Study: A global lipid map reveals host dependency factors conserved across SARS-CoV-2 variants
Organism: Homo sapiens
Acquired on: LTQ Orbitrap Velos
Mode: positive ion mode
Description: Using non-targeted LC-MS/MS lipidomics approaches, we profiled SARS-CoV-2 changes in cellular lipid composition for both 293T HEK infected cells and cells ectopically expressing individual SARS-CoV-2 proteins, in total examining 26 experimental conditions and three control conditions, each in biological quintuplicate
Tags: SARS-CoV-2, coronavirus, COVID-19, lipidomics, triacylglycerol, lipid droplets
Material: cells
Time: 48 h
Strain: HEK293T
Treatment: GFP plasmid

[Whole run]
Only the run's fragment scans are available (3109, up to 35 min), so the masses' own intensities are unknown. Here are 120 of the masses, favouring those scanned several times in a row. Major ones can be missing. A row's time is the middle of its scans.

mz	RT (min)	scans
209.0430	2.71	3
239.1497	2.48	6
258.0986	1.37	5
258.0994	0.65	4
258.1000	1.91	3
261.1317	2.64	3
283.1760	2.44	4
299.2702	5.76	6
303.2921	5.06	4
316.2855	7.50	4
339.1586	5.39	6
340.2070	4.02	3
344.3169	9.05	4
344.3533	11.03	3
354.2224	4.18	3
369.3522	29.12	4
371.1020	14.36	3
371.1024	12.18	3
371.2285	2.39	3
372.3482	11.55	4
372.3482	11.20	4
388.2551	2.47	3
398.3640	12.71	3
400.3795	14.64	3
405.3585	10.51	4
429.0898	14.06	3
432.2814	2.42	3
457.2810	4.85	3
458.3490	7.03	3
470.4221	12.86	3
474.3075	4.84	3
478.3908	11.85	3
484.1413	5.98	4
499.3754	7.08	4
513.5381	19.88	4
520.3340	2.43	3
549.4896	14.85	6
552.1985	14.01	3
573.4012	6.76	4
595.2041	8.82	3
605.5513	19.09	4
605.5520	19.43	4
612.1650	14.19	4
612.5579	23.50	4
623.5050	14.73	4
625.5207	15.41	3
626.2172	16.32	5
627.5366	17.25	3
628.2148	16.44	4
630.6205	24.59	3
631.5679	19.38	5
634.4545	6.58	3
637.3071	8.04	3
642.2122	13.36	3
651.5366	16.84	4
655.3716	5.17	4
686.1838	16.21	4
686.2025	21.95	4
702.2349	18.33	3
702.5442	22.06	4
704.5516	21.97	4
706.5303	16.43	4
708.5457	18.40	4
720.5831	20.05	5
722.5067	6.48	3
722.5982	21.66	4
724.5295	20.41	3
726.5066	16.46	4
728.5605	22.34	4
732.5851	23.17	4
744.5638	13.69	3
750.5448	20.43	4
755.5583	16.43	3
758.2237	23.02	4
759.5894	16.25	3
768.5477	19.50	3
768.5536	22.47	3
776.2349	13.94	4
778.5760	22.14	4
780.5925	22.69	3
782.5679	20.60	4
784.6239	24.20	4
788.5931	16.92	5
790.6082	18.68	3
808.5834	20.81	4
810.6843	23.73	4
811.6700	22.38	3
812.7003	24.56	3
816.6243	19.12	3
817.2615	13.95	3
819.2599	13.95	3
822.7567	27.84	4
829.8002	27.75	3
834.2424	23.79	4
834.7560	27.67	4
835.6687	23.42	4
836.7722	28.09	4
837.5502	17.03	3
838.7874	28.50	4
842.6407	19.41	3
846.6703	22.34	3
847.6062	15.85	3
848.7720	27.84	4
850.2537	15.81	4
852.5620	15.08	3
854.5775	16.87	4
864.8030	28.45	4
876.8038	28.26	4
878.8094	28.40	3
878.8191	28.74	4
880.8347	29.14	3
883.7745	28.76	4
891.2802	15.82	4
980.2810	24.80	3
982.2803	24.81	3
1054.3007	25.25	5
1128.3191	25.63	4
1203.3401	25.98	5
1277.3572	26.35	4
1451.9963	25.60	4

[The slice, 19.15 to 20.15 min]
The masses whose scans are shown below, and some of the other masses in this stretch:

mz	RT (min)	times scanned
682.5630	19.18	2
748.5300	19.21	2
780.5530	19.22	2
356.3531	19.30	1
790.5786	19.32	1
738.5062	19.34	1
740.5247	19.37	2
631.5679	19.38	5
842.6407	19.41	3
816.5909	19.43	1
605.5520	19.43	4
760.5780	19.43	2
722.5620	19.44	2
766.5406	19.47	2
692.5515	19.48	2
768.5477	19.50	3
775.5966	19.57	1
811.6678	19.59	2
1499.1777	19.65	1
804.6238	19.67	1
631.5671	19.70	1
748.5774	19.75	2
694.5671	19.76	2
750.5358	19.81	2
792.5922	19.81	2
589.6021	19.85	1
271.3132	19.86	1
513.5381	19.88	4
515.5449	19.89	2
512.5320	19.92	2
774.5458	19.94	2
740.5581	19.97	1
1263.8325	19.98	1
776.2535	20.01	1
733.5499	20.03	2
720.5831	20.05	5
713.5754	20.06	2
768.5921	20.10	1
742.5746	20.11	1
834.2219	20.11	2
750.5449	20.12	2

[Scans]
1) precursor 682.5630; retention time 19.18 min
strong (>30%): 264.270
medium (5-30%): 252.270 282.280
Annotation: Probably HexCer 34:1;O2, C40H77NO8, as [M+H-H2O]+. (p = 0.81).
Annotated peaks:
- 252.270 C17H34N+
- 264.270 C18H34N+
- 282.280 C18H36NO+

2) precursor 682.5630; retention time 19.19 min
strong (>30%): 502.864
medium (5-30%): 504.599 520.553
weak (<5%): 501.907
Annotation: The ion is C40H76NO7+. A better scan would help confirm this. Some main peaks are unassigned, so the spectrum may be mixed.

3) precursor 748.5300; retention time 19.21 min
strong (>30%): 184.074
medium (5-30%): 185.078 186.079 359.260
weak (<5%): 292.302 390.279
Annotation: The ion is C43H75NO7P+. (p = 0.96). Class: Glycerophospholipids.
Annotated peaks:
- 184.074 C5H15NO4P+
- 359.260 C23H35O3+
- 390.279 C20H41NO4P+

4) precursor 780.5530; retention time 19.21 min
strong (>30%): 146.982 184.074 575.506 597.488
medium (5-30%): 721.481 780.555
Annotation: C42H80NNaO8P+; most likely C42H80NO8P as [M+Na]+. No structure assigned. (p = 0.83). Class: Glycerophospholipids.
Annotated peaks:
- 146.982 C2H5NaO4P+
- 575.506 C37H67O4+
- 721.481 C39H71NaO8P+ (C3H9N lost)
- 780.555 precursor

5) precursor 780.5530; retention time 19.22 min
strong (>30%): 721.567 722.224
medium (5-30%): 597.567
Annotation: The ion is C42H80NNaO8P+. A better scan would help confirm this.

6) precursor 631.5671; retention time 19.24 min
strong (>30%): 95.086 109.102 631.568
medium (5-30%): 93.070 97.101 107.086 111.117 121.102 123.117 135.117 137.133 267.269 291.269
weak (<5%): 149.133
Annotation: The ion is C41H75O4+. (p = 0.99). Class: Glycerolipids.
Annotated peaks:
- 93.070 C7H9+
- 95.086 C7H11+
- 97.101 C7H13+
- 107.086 C8H11+
- 109.102 C8H13+
- 111.117 C8H15+
- 121.102 C9H13+
- 123.117 C9H15+
- 135.117 C10H15+
- 137.133 C10H17+
- 149.133 C11H17+
- 267.269 C18H35O+
- 291.269 C20H35O+
- 631.568 precursor

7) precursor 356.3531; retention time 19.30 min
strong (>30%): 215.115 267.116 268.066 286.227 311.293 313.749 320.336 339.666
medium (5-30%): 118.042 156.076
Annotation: Best ion formula, uncertain: C22H46NO2+. Some main peaks are unassigned, so the spectrum may be mixed.

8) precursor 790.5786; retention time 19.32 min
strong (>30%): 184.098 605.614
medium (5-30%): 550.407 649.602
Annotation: Best ion formula, uncertain: C46H81NO7P+. A better scan would help confirm this.

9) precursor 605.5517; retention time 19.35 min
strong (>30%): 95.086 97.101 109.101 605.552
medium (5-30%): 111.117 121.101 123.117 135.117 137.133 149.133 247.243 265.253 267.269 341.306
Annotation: C39H73O4+; most likely C39H74O5 as [M+H-H2O]+. No structure assigned. (p = 0.95).
Annotated peaks:
- 95.086 C7H11+
- 97.101 C7H13+
- 109.101 C8H13+
- 111.117 C8H15+
- 121.101 C9H13+
- 123.117 C9H15+
- 135.117 C10H15+
- 137.133 C10H17+
- 149.133 C11H17+
- 247.243 C18H31+
- 265.253 C18H33O+
- 267.269 C18H35O+
- 341.306 C21H41O3+
- 605.552 precursor

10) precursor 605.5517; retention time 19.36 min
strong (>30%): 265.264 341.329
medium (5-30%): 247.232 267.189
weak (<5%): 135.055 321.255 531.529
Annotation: The ion is C39H73O4+. A better scan would help confirm this. Some main peaks are unassigned, so the spectrum may be mixed.

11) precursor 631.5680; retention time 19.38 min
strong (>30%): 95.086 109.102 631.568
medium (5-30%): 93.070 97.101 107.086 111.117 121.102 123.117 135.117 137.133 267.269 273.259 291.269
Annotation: Best ion formula, uncertain: C41H75O4+.
Annotated peaks:
- 93.070 C7H9+
- 95.086 C7H11+
- 97.101 C7H13+
- 107.086 C8H11+
- 109.102 C8H13+
- 111.117 C8H15+
- 121.102 C9H13+
- 123.117 C9H15+
- 135.117 C10H15+
- 137.133 C10H17+
- 267.269 C18H35O+
- 273.259 C20H33+
- 291.269 C20H35O+
- 631.568 precursor

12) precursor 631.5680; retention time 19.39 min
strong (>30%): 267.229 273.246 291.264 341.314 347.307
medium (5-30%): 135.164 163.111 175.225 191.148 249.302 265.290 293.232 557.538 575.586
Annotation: Best ion formula, uncertain: C41H75O4+. Some main peaks are unassigned, so the spectrum may be mixed.

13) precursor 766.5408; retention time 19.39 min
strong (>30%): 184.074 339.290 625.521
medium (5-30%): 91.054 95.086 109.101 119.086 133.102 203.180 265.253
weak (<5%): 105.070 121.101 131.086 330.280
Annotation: The ion is C43H77NO8P+. (p = 1.00).
Annotated peaks:
- 91.054 C7H7+
- 95.086 C7H11+
- 105.070 C8H9+
- 109.101 C8H13+
- 119.086 C9H11+
- 121.101 C9H13+
- 131.086 C10H11+
- 133.102 C10H13+
- 184.074 C5H15NO4P+
- 203.180 C15H23+
- 265.253 C18H33O+
- 330.280 C22H36NO+
- 339.290 C21H39O3+
- 625.521 C41H69O4+

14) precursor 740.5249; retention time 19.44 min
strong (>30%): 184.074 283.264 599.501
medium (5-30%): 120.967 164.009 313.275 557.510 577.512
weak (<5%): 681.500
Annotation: The ion is C41H75NO8P+. (p = 1.00).
Annotated peaks:
- 184.074 C5H15NO4P+
- 283.264 C18H35O2+
- 313.275 C19H37O3+

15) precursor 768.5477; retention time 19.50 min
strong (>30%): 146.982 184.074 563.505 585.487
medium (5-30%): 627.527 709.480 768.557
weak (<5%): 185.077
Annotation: Best ion formula, uncertain: C43H77NO8P+. The selected precursor is its M+2 isotope peak.

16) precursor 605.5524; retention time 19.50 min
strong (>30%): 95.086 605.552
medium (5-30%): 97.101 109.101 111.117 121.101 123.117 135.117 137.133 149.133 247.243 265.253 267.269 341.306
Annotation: C39H73O4+; most likely C39H74O5 as [M+H-H2O]+. No structure assigned. (p = 0.95).
Annotated peaks:
- 95.086 C7H11+
- 97.101 C7H13+
- 109.101 C8H13+
- 111.117 C8H15+
- 121.101 C9H13+
- 123.117 C9H15+
- 135.117 C10H15+
- 137.133 C10H17+
- 149.133 C11H17+
- 247.243 C18H31+
- 265.253 C18H33O+
- 267.269 C18H35O+
- 341.306 C21H41O3+
- 605.552 precursor

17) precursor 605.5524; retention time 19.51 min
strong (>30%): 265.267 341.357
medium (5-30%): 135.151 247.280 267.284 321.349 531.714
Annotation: The ion is C39H73O4+. A better scan would help confirm this. Some main peaks are unassigned, so the spectrum may be mixed.

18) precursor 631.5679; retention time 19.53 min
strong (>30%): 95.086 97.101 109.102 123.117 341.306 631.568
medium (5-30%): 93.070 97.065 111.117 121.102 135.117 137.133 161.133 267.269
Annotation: C41H75O4+; most likely C41H76O5 as [M+H-H2O]+. No structure assigned. (p = 0.91).
Annotated peaks:
- 93.070 C7H9+
- 95.086 C7H11+
- 97.065 C6H9O+
- 97.101 C7H13+
- 109.102 C8H13+
- 111.117 C8H15+
- 121.102 C9H13+
- 123.117 C9H15+
- 135.117 C10H15+
- 137.133 C10H17+
- 161.133 C12H17+
- 267.269 C18H35O+
- 341.306 C21H41O3+
- 631.568 precursor

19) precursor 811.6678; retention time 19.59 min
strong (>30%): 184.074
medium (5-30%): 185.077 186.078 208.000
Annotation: SM 42:3;O2, C47H91N2O6P, [M+H]+; sphingomyelin by its class-specific fragments. Only the total of carbons and double bonds is known.
Annotated peaks:
- 184.074 C5H15NO4P+

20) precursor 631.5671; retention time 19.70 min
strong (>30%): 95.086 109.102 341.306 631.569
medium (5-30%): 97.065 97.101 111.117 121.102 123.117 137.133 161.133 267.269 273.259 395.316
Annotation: C41H75O4+; most likely C41H76O5 as [M+H-H2O]+. No structure assigned. (p = 0.91). Class: Glycerolipids.
Annotated peaks:
- 95.086 C7H11+
- 97.065 C6H9O+
- 97.101 C7H13+
- 109.102 C8H13+
- 111.117 C8H15+
- 121.102 C9H13+
- 123.117 C9H15+
- 137.133 C10H17+
- 161.133 C12H17+
- 267.269 C18H35O+
- 273.259 C20H33+
- 341.306 C21H41O3+
- 395.316 C24H43O4+
- 631.569 precursor

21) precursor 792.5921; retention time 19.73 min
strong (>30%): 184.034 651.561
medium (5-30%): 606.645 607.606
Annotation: C46H83NO7P+; most likely C46H82NO7P as [M+H]+. No structure assigned. (p = 0.82). Class: Glycerophospholipids. A better scan would help confirm this.
Annotated peaks:
- 607.606 C40H79O3+
- 651.561 C43H73NO3+•

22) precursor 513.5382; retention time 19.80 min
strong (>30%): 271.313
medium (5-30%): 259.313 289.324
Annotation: Likely inorganic or metal-containing ion. A better scan would help confirm this. (p = 0.78)

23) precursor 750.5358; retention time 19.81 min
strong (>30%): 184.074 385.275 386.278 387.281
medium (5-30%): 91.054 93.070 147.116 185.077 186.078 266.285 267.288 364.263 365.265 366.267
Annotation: Low-mass fragments fit 93.070 C7H9+, 91.054 C7H7+. No formula scored well. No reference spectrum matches.

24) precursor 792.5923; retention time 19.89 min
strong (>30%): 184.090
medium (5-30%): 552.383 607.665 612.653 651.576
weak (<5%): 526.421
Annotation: Best ion formula, uncertain: C46H83NO7P+. (p = 0.84). Class: Glycerophospholipids. A better scan would help confirm this.
Annotated peaks:
- 552.383 C31H55NO5P+

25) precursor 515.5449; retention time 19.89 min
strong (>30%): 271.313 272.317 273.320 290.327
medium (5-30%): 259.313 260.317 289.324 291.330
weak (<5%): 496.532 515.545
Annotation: Likely inorganic or metal-containing ion. A better scan would help confirm this. (p = 0.78)

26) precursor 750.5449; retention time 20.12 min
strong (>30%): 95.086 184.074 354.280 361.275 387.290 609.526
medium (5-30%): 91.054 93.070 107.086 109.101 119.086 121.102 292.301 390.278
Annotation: The ion is C43H77NO7P+. (p = 0.99). Class: Glycerophospholipids.
Annotated peaks:
- 91.054 C7H7+
- 93.070 C7H9+
- 95.086 C7H11+
- 107.086 C8H11+
- 109.101 C8H13+
- 119.086 C9H11+
- 121.102 C9H13+
- 184.074 C5H15NO4P+
- 292.301 C20H38N+
- 354.280 C24H36NO+
- 361.275 C23H37O3+
- 387.290 C25H39O3+
- 390.278 C20H41NO4P+
- 609.526 C41H69O3+

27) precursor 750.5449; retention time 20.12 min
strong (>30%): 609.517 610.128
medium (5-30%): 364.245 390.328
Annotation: Best ion formula, uncertain: C43H77NO7P+. (p = 0.85) Class: Glycerophospholipids.

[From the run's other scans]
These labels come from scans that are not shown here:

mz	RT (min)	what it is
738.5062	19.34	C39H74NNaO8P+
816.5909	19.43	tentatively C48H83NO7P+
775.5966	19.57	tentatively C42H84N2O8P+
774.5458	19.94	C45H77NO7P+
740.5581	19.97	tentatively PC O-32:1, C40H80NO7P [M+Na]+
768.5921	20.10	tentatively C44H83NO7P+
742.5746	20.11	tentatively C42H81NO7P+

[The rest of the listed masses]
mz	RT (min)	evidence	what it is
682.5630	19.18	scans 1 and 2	likely HexCer 34:1;O2, C40H77NO8 [M+H-H2O]+
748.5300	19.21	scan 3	C43H75NO7P+
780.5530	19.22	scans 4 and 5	probably C42H80NO8P [M+Na]+
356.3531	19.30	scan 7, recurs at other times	tentatively C22H46NO2+ (the spectrum may be mixed) (perhaps background, or a peak's tail)
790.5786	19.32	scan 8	tentatively C46H81NO7P+
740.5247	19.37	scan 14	C41H75NO8P+
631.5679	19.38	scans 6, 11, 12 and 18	probably C41H76O5 [M+H-H2O]+
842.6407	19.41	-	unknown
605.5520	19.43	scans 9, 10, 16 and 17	probably C39H74O5 [M+H-H2O]+
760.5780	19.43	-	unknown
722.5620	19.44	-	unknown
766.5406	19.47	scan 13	C43H77NO8P+
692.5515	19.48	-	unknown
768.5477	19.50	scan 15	perhaps an isotope peak of C43H77NO8P+
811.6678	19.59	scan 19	SM 42:3;O2, C47H91N2O6P [M+H]+
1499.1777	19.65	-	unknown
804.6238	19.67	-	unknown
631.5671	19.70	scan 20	probably C41H76O5 [M+H-H2O]+
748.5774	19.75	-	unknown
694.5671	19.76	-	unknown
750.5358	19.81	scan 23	unknown
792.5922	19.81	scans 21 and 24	probably C46H82NO7P [M+H]+
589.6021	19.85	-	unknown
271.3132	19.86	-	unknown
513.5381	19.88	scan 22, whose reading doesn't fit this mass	unknown
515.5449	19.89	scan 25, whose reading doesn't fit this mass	unknown
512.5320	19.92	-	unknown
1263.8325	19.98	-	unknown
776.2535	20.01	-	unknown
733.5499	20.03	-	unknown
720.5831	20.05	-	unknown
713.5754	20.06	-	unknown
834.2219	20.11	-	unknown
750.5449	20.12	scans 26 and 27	C43H77NO7P+